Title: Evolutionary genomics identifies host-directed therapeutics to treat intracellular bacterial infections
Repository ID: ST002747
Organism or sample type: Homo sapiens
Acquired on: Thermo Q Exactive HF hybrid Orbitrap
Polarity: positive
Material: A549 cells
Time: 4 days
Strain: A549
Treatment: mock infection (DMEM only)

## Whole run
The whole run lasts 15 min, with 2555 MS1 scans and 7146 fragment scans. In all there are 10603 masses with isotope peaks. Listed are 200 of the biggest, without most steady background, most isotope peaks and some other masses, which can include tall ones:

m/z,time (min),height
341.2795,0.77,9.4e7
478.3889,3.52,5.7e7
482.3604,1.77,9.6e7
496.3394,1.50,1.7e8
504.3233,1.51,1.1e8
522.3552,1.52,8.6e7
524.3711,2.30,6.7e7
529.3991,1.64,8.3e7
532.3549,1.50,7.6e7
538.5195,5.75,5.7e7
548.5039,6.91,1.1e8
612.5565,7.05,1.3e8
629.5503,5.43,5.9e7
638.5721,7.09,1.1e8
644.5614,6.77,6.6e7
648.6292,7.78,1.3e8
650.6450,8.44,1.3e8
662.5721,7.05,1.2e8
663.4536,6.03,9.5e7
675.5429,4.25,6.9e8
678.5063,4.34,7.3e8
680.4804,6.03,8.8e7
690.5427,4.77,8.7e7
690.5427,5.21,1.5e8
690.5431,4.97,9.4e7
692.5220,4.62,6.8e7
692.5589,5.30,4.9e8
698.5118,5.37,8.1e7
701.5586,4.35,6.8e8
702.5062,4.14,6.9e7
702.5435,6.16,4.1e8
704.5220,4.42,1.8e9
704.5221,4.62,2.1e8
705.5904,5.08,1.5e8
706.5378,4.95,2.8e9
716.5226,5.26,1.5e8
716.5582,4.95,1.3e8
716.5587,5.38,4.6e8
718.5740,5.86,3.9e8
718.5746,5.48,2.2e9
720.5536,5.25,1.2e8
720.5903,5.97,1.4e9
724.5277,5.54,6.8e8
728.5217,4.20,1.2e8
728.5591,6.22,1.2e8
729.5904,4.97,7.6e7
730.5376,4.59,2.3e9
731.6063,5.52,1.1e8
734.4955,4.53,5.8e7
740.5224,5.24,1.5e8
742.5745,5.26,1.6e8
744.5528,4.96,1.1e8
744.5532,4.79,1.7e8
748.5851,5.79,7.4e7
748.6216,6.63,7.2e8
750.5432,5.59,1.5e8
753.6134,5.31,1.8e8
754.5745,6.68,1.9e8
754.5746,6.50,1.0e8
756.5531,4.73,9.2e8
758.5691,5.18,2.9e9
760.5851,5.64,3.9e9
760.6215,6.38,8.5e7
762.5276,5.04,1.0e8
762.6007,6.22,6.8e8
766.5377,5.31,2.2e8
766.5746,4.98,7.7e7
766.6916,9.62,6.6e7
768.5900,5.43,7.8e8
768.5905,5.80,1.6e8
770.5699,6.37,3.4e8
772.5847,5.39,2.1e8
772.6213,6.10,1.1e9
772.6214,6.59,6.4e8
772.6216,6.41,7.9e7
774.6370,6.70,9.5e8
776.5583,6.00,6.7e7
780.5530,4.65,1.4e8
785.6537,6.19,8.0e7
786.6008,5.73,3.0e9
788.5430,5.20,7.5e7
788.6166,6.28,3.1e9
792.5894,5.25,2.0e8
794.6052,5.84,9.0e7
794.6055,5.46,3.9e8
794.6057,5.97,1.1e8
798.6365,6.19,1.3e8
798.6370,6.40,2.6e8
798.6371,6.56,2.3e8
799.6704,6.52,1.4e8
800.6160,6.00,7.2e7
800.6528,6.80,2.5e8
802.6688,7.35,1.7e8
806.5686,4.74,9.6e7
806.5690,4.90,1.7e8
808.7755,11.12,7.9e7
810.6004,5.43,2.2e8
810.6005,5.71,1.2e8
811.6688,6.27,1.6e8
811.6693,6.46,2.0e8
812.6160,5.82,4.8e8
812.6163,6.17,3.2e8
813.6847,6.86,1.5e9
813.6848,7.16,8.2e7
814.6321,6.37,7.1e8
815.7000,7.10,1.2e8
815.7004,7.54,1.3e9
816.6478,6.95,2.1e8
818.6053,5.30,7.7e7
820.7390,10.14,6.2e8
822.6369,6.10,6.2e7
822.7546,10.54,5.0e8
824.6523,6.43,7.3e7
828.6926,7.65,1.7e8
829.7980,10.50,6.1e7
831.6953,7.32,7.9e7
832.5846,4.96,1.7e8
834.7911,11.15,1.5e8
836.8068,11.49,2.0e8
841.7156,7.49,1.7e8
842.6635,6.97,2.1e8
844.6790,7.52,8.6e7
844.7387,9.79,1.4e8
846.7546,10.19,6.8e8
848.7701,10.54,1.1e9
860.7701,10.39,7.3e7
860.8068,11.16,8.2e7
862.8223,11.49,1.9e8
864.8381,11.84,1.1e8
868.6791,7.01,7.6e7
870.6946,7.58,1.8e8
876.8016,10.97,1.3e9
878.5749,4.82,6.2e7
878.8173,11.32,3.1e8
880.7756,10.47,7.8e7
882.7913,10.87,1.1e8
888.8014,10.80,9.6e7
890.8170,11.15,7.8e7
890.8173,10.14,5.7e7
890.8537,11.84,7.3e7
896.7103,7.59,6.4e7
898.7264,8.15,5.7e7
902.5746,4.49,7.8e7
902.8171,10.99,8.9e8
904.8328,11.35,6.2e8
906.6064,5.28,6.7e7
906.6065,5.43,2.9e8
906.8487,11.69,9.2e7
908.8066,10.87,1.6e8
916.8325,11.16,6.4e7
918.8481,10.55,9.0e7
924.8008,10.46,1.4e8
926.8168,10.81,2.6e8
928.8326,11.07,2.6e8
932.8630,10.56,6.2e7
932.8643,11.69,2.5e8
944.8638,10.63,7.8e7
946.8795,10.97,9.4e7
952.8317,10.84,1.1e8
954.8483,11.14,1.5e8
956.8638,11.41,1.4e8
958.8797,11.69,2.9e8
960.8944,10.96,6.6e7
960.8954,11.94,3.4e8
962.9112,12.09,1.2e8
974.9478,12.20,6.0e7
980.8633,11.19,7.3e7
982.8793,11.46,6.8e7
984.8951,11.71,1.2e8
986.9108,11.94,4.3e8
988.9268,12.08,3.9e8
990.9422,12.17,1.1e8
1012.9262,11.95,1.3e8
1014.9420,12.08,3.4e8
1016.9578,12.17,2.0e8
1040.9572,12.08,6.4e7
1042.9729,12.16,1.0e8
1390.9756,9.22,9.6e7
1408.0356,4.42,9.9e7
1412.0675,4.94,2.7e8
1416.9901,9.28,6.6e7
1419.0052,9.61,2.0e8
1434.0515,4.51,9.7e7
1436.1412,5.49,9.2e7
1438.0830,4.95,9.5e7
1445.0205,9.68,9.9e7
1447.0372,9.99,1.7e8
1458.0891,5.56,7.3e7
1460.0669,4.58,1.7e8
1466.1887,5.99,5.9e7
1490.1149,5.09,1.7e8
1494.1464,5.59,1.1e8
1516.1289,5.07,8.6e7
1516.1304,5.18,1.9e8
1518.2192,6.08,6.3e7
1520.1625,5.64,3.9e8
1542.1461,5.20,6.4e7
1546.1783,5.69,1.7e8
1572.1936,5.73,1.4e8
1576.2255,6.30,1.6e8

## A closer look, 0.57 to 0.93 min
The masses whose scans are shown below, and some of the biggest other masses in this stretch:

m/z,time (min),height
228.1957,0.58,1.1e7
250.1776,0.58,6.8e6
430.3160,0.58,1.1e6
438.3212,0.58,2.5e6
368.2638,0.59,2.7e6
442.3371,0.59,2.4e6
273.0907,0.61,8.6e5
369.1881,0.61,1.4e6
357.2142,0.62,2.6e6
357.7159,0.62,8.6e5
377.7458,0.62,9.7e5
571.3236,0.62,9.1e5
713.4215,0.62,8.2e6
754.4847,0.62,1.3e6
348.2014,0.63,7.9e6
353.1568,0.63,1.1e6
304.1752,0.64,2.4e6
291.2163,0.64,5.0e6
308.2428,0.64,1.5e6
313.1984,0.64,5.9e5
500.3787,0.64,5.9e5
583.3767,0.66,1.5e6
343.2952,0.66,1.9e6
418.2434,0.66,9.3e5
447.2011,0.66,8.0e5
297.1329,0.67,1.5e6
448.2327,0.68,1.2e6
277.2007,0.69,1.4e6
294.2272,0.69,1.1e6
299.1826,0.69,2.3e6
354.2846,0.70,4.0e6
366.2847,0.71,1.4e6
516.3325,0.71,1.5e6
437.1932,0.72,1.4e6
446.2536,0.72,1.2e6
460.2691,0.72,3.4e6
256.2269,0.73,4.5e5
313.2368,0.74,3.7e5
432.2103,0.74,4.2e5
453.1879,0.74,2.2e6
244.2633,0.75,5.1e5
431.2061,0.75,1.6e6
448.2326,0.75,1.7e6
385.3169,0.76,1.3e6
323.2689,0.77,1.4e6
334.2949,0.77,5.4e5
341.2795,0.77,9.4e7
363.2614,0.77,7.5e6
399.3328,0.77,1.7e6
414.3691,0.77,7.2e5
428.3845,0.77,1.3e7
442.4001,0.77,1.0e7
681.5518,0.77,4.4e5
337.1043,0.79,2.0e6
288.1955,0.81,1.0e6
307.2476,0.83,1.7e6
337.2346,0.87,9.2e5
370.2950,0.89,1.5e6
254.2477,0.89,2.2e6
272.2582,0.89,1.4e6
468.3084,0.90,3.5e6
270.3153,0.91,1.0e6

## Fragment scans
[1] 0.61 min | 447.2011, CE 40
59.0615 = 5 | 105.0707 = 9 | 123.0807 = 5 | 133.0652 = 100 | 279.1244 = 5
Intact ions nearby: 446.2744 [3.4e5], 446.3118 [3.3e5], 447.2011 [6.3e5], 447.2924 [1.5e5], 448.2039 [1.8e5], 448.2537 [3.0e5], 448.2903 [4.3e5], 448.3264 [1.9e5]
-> Ion C24H31O8+, likely [M+H]+ of C24H30O8; structure open.
Peak assignments: 105.0707 C8H9+; 123.0807 C8H11O+; 133.0652 C9H9O+; 279.1244 C15H19O5+

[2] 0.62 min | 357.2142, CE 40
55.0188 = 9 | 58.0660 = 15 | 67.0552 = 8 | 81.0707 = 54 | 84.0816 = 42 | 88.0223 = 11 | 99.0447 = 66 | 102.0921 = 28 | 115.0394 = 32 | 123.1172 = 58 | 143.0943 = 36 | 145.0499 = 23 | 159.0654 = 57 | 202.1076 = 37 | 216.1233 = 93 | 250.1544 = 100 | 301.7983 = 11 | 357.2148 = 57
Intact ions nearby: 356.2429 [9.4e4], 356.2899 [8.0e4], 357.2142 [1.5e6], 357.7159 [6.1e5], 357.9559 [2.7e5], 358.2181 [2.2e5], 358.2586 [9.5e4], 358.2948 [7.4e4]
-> Fragments with one fitting formula: 123.1172 C9H15+, 115.0394 C5H7O3+, 102.0921 C5H12NO+, 99.0447 C5H7O2+, 84.0816 C5H10N+, 81.0707 C6H9+, 67.0552 C5H7+, 58.0660 C3H8N+. Formula: undetermined. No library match.

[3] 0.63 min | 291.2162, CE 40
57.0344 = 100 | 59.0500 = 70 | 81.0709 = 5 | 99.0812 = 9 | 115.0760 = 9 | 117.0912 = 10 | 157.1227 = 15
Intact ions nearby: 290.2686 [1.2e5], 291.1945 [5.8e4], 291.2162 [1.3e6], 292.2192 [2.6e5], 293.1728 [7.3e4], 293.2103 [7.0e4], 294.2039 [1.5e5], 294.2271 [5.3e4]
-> Composition C15H31O5+; not identified further.
Peak assignments: 57.0344 C3H5O+; 59.0500 C3H7O+; 81.0709 C6H9+; 99.0812 C6H11O+; 115.0760 C6H11O2+; 117.0912 C6H13O2+; 157.1227 C9H17O2+

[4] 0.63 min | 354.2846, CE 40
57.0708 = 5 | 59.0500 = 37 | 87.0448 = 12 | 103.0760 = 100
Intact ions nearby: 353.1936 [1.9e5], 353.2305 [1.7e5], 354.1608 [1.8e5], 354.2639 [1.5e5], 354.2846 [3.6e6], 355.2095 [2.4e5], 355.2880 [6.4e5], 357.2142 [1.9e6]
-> Ion C17H40NO6+, likely [M+NH4]+ of C17H36O6; structure open. Class: Organooxygen compounds.
Peak assignments: 57.0708 C4H9+; 59.0500 C3H7O+; 87.0448 C4H7O2+; 103.0760 C5H11O2+
Ranked candidates for C17H36O6 [M+NH4]+: CCCCOCCOCCOCOCCOCCOCCCC 0.38; not listed 0.62

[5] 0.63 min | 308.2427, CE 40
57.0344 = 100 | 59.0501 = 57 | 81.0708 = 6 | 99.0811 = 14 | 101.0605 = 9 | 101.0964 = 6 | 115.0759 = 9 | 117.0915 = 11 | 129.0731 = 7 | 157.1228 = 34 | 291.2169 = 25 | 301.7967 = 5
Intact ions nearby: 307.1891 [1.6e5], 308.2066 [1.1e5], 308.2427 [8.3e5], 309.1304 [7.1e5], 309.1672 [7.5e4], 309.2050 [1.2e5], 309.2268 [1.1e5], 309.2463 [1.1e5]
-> Elutes with scan 3, and the two masses fit one molecule, C15H30O5, as [M+H]+ there and [M+NH4]+ here. So this ion is probably C15H34NO5+.
Peak assignments: 57.0344 C3H5O+; 59.0501 C3H7O+; 81.0708 C6H9+; 99.0811 C6H11O+; 101.0605 C5H9O2+; 101.0964 C6H13O+; 115.0759 C6H11O2+; 117.0915 C6H13O2+; 157.1228 C9H17O2+
Ranked candidates for C15H30O5 [M+NH4]+: C=CCOCC(C)OCC(C)OCC(C)OCC(C)O 0.44; 2-[2-[2-(2-prop-2-enoxypropoxy)propoxy]propoxy]propan-1-ol, C=CCOC(C)COC(C)COC(C)COC(C)CO 0.09; CC1COC(C)COC(C)COC(C)COC(C)CO1 (in silico) 0.03; not listed 0.44

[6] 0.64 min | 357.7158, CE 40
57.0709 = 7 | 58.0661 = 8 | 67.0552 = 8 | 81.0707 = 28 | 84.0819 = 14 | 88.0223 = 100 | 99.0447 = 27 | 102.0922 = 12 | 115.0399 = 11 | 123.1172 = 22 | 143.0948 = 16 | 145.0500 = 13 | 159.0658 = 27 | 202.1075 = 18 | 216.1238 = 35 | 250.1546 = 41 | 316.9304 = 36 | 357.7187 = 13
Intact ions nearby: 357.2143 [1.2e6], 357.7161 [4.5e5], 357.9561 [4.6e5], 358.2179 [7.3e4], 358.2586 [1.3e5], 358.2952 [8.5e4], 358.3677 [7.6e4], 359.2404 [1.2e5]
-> Fragments with one fitting formula: 123.1172 C9H15+, 115.0399 C5H7O3+, 102.0922 C5H12NO+, 99.0447 C5H7O2+, 84.0819 C5H10N+, 81.0707 C6H9+, 67.0552 C5H7+. Formula: undetermined. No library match. The spectrum may be mixed.

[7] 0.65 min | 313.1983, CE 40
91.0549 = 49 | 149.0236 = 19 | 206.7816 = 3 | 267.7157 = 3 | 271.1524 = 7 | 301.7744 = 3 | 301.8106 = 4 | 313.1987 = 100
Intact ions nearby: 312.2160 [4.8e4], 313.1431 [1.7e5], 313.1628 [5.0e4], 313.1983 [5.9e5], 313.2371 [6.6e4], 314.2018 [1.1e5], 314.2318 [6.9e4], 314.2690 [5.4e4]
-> Comes out with scan 5, and together they fit one molecule, C15H30O5, as [M+NH4]+ there and [M+Na]+ here. That would make the ion C15H30NaO5+.
Peak assignments: 91.0549 C7H7+; 271.1524 C12H24NaO5+ (C3H6 lost); 313.1987 C15H30NaO5+ precursor

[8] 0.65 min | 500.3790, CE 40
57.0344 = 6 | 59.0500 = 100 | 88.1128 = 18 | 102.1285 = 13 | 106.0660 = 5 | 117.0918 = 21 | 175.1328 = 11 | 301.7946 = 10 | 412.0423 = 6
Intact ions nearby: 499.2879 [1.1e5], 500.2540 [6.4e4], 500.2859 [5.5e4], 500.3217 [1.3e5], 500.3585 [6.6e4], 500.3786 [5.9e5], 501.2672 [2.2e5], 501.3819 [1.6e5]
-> Best structure, with high confidence: PPG (8), CC(O)COC(C)COC(C)COC(C)COC(C)COC(C)COC(C)COC(C)CO (C24H50O9, [M+NH4]+).
Peak assignments: 57.0344 C3H5O+; 59.0500 C3H7O+; 117.0918 C6H13O2+
Ranked candidates for C24H50O9 [M+NH4]+: PPG (8), CC(O)COC(C)COC(C)COC(C)COC(C)COC(C)COC(C)COC(C)CO 0.90; not listed 0.10

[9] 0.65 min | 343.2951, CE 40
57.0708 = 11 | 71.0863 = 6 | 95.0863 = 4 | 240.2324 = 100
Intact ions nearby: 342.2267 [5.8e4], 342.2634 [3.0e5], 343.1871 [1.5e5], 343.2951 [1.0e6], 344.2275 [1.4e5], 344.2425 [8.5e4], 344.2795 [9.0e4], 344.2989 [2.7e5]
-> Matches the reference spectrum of Lauramidopropyl betaine. Formula C19H38N2O3, ion [M+H]+, structure CCCCCCCCCCCC(=O)NCCC[N+](C)(C)CC(=O)[O-]. Chain, branch and double-bond positions are not determined.
Peak assignments: 57.0708 C4H9+; 71.0863 C5H11+; 95.0863 C7H11+

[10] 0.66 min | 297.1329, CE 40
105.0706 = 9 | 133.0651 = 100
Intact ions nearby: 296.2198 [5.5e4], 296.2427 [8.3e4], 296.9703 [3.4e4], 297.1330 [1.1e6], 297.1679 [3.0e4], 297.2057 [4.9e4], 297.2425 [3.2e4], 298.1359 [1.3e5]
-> Composition C15H21O6+; not identified further.
Peak assignments: 105.0706 C8H9+; 133.0651 C9H9O+

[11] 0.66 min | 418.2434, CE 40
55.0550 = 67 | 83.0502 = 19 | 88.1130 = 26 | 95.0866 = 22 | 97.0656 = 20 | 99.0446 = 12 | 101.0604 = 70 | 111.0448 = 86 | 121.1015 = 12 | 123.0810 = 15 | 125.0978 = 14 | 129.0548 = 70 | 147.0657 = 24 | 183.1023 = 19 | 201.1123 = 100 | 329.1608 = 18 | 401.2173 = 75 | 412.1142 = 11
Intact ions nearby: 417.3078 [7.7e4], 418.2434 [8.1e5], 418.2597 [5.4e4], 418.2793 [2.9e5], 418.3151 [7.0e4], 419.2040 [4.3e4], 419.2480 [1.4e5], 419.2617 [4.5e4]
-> Composition C20H36NO8+; not identified further.
Peak assignments: 55.0550 C4H7+; 83.0502 C5H7O+; 95.0866 C7H11+; 97.0656 C6H9O+; 99.0446 C5H7O2+; 101.0604 C5H9O2+; 111.0448 C6H7O2+; 121.1015 C9H13+; 123.0810 C8H11O+; 125.0978 C8H13O+; 129.0548 C6H9O3+; 147.0657 C6H11O4+; 183.1023 C10H15O3+; 201.1123 C10H17O4+; 329.1608 C16H25O7+ (C4H11NO lost)

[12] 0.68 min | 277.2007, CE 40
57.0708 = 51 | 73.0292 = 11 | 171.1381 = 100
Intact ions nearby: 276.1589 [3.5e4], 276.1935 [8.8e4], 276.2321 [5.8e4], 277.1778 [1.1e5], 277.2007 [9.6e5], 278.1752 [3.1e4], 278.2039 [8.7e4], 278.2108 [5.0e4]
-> Ion C14H29O5+, likely [M+H]+ of C14H28O5; structure open. Class: Fatty Acyls.
Peak assignments: 57.0708 C4H9+; 73.0292 C3H5O2+; 171.1381 C10H19O2+

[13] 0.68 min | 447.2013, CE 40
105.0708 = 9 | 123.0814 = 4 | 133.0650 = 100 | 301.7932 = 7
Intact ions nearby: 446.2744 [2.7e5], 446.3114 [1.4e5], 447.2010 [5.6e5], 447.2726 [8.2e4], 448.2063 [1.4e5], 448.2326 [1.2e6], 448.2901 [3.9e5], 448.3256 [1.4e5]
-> Ion C24H31O8+, likely [M+H]+ of C24H30O8; structure open.
Peak assignments: 105.0708 C8H9+; 123.0814 C8H11O+; 133.0650 C9H9O+

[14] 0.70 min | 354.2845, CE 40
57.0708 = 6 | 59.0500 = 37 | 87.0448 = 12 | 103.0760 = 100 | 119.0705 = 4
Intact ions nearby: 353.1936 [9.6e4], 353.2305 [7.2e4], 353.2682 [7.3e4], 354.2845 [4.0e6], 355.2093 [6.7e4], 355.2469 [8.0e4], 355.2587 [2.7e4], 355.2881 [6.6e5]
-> Ion C17H40NO6+, likely [M+NH4]+ of C17H36O6; structure open.
Peak assignments: 57.0708 C4H9+; 59.0500 C3H7O+; 87.0448 C4H7O2+; 103.0760 C5H11O2+; 119.0705 C5H11O3+
Ranked candidates for C17H36O6 [M+NH4]+: CCCCOCCOCCOCOCCOCCOCCCC 0.38; not listed 0.62

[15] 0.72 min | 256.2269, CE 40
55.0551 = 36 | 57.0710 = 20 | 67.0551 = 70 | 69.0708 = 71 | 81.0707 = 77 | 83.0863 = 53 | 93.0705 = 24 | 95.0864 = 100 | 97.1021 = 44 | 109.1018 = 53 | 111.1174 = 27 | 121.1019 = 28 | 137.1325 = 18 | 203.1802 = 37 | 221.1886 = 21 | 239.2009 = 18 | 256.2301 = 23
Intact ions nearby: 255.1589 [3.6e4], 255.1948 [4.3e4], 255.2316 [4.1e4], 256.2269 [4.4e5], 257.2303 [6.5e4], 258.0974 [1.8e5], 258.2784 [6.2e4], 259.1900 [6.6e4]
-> Ion C15H30NO2+, likely [M+NH4]+ of C15H26O2; structure open.
Peak assignments: 55.0551 C4H7+; 57.0710 C4H9+; 67.0551 C5H7+; 69.0708 C5H9+; 81.0707 C6H9+; 83.0863 C6H11+; 93.0705 C7H9+; 95.0864 C7H11+; 97.1021 C7H13+; 109.1018 C8H13+; 111.1174 C8H15+; 121.1019 C9H13+; 137.1325 C10H17+; 203.1802 C15H23+ (2 H2O + NH3 lost); 256.2301 C15H30NO2+ precursor

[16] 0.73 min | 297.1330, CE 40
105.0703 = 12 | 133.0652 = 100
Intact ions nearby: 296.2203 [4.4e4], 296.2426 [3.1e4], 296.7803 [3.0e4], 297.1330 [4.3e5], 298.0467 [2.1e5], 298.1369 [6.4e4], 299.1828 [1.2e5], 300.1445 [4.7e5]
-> Composition C15H21O6+; not identified further.
Peak assignments: 105.0703 C8H9+; 133.0652 C9H9O+

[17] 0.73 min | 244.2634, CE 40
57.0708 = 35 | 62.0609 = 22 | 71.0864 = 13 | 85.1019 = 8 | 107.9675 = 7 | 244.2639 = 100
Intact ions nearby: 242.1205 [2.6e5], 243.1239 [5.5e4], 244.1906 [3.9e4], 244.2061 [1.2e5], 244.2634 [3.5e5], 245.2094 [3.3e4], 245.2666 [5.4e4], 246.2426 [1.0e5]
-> Composition C15H34NO+; not identified further.
Peak assignments: 57.0708 C4H9+; 62.0609 C2H8NO+; 71.0864 C5H11+; 85.1019 C6H13+; 244.2639 C15H34NO+ precursor

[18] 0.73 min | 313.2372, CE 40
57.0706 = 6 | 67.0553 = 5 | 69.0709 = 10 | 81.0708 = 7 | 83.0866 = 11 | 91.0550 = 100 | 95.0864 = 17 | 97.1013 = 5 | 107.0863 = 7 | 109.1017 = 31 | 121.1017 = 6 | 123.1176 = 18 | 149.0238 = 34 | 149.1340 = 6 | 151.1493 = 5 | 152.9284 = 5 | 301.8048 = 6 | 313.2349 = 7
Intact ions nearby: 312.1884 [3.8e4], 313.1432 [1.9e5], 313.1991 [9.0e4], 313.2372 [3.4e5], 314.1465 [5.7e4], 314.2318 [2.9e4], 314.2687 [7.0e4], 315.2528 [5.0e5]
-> Composition C18H33O4+; not identified further.
Peak assignments: 57.0706 C4H9+; 67.0553 C5H7+; 69.0709 C5H9+; 81.0708 C6H9+; 83.0866 C6H11+; 91.0550 C7H7+; 95.0864 C7H11+; 97.1013 C7H13+; 107.0863 C8H11+; 109.1017 C8H13+; 121.1017 C9H13+; 123.1176 C9H15+; 149.1340 C11H17+; 151.1493 C11H19+

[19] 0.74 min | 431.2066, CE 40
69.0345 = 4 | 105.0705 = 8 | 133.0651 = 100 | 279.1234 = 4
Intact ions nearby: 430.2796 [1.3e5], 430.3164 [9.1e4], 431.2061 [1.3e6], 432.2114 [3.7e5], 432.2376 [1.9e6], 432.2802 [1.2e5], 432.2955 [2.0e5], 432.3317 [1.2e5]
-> Ion C24H31O7+, likely [M+H]+ of C24H30O7; structure open.
Peak assignments: 69.0345 C4H5O+; 105.0705 C8H9+; 133.0651 C9H9O+; 279.1234 C15H19O5+

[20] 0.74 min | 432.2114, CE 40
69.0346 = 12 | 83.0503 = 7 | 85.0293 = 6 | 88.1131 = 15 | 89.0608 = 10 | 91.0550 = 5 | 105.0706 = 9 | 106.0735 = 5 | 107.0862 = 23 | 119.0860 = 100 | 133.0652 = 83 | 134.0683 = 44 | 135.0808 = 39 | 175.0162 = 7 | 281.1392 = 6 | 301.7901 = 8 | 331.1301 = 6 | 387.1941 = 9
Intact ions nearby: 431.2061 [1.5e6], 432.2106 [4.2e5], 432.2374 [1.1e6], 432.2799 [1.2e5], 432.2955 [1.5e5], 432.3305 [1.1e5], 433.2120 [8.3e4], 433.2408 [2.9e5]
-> Ion C24H31O7+, likely [M+H]+ of C24H30O7; structure open. Class: Benzene and substituted derivatives. The selected precursor is its M+1 isotope peak. The spectrum may be mixed.

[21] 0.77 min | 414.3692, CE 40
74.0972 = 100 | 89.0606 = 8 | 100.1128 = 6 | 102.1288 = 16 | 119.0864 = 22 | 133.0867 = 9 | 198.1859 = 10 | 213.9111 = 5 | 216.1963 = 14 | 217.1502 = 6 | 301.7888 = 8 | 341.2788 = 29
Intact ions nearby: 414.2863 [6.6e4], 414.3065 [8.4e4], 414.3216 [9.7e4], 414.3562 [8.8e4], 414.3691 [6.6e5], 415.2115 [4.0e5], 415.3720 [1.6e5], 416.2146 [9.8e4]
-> Formula only (level 4): C23H47N3O3, [M+H]+.
Peak assignments: 74.0972 C4H12N+; 100.1128 C6H14N+; 102.1288 C6H16N+; 119.0864 C9H11+; 198.1859 C12H24NO+; 216.1963 C12H26NO2+

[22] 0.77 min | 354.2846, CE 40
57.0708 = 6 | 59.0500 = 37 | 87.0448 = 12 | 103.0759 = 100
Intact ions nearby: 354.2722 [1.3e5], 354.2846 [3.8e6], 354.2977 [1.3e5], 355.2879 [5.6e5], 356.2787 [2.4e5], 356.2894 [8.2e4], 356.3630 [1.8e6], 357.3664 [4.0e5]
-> Ion C17H40NO6+, likely [M+NH4]+ of C17H36O6; structure open. Class: Organooxygen compounds.
Peak assignments: 57.0708 C4H9+; 59.0500 C3H7O+; 87.0448 C4H7O2+; 103.0759 C5H11O2+
Ranked candidates for C17H36O6 [M+NH4]+: CCCCOCCOCCOCOCCOCCOCCCC 0.38; not listed 0.62

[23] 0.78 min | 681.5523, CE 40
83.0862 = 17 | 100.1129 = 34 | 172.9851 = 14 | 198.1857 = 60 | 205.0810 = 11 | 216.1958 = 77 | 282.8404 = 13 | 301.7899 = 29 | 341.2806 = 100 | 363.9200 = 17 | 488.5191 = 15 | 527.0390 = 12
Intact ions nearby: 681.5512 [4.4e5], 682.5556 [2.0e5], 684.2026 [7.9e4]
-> Composition C38H73N4O6+; not identified further.
Peak assignments: 83.0862 C6H11+; 100.1129 C6H14N+; 198.1857 C12H24NO+; 341.2806 C19H37N2O3+

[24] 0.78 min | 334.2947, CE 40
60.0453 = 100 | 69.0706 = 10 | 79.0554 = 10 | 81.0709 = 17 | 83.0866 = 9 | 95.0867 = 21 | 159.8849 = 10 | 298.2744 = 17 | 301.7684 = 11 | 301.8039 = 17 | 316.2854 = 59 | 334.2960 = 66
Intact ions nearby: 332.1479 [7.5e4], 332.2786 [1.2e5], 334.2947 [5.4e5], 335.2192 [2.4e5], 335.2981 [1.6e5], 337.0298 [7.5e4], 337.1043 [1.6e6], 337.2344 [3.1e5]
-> Ion C18H40NO4+, likely [M+H]+ of C18H39NO4; structure open.
Peak assignments: 60.0453 C2H6NO+; 69.0706 C5H9+; 79.0554 C6H7+; 81.0709 C6H9+; 83.0866 C6H11+; 95.0867 C7H11+; 316.2854 C18H38NO3+ (H2O lost); 334.2960 C18H40NO4+ precursor

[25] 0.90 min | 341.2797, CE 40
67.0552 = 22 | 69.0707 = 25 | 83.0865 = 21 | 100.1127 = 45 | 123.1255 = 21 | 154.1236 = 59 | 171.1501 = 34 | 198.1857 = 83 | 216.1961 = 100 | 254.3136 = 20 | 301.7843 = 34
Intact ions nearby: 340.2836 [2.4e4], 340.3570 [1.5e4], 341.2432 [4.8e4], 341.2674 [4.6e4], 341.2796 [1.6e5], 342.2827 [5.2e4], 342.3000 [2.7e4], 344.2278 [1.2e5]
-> Ion C19H37N2O3+, likely [M+H]+ of C19H36N2O3; structure open.
Peak assignments: 67.0552 C5H7+; 69.0707 C5H9+; 83.0865 C6H11+; 100.1127 C6H14N+; 154.1236 C9H16NO+; 171.1501 C9H19N2O+; 198.1857 C12H24NO+; 216.1961 C12H26NO2+

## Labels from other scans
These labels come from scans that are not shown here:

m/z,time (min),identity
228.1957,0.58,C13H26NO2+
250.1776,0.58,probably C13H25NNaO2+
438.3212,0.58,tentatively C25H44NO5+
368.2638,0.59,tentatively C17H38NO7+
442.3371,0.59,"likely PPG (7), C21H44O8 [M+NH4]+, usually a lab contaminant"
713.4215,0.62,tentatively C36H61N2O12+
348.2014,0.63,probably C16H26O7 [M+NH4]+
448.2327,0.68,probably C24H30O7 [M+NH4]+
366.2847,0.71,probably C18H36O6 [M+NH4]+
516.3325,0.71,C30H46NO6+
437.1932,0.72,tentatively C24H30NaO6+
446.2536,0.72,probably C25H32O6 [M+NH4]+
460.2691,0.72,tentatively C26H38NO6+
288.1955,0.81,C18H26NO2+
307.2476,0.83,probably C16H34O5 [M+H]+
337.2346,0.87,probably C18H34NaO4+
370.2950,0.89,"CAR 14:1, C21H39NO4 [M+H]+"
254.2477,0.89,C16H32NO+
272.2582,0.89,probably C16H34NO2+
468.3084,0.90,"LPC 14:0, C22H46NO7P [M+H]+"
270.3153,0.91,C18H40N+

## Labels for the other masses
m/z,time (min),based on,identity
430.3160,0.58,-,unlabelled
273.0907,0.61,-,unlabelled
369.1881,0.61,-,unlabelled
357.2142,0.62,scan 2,unlabelled
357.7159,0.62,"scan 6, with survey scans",probably an isotope peak of 357.2142
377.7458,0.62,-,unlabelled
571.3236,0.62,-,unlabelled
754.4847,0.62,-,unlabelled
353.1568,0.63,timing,probably [M+Na]+ of the molecule that gives 348.2014 (C16H26O7)
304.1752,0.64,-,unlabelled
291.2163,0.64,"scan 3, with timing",probably [M+H]+ of the molecule that gives 308.2428 (C15H30O5)
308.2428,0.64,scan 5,probably C15H30O5 [M+NH4]+
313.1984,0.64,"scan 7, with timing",probably [M+Na]+ of the molecule that gives 308.2428 (C15H30O5)
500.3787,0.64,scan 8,"PPG (8), C24H50O9 [M+NH4]+, usually a lab contaminant"
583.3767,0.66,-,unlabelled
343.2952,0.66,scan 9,"putatively Lauramidopropyl betaine or an isomer, C19H38N2O3 [M+H]+, usually a lab contaminant"
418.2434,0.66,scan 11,C20H36NO8+
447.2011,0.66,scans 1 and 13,probably C24H30O8 [M+H]+
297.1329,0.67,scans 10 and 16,C15H21O6+
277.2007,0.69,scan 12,probably C14H28O5 [M+H]+
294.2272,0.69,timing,probably [M+NH4]+ of the molecule that gives 277.2007 (C14H28O5)
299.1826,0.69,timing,probably [M+Na]+ of the molecule that gives 277.2007 (C14H28O5)
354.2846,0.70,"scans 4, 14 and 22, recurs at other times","probably C17H36O6 [M+NH4]+ (perhaps background, or a peak's tail)"
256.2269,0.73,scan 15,probably C15H26O2 [M+NH4]+
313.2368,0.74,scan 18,C18H33O4+
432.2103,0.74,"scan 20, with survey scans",probably an isotope peak of 431.2061
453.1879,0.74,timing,probably [M+Na]+ of the molecule that gives 431.2061 (C24H30O7)
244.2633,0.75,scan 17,C15H34NO+
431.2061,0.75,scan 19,probably C24H30O7 [M+H]+
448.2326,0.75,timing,probably [M+NH4]+ of the molecule that gives 431.2061 (C24H30O7)
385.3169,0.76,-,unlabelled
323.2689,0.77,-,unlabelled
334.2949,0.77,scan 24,probably C18H39NO4 [M+H]+
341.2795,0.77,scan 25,probably C19H36N2O3 [M+H]+
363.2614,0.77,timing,probably [M+Na]+ of the molecule that gives 341.2795 (C19H36N2O3)
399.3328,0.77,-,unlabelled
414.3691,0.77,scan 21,probably C23H47N3O3 [M+H]+
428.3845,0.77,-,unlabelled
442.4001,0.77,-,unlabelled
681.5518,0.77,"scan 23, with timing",probably [2M+H]+ of the molecule that gives 341.2795 (C19H36N2O3)
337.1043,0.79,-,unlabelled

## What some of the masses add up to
- At 0.63 min, 2 masses probably come from one molecule, C16H26O7: 348.2014 [M+NH4]+ and 353.1568 [M+Na]+.
- At 0.64 min, 3 masses probably come from one molecule, C15H30O5: 308.2428 [M+NH4]+, 291.2163 [M+H]+ and 313.1984 [M+Na]+.
- At 0.69 min, 3 masses probably come from one molecule, C14H28O5: 277.2007 [M+H]+, 299.1826 [M+Na]+ and 294.2272 [M+NH4]+.
- At 0.75 min, 3 masses probably come from one molecule, C24H30O7: 431.2061 [M+H]+, 453.1879 [M+Na]+ and 448.2326 [M+NH4]+.
- At 0.77 min, 3 masses probably come from one molecule, C19H36N2O3: 341.2795 [M+H]+, 363.2614 [M+Na]+ and 681.5518 [2M+H]+.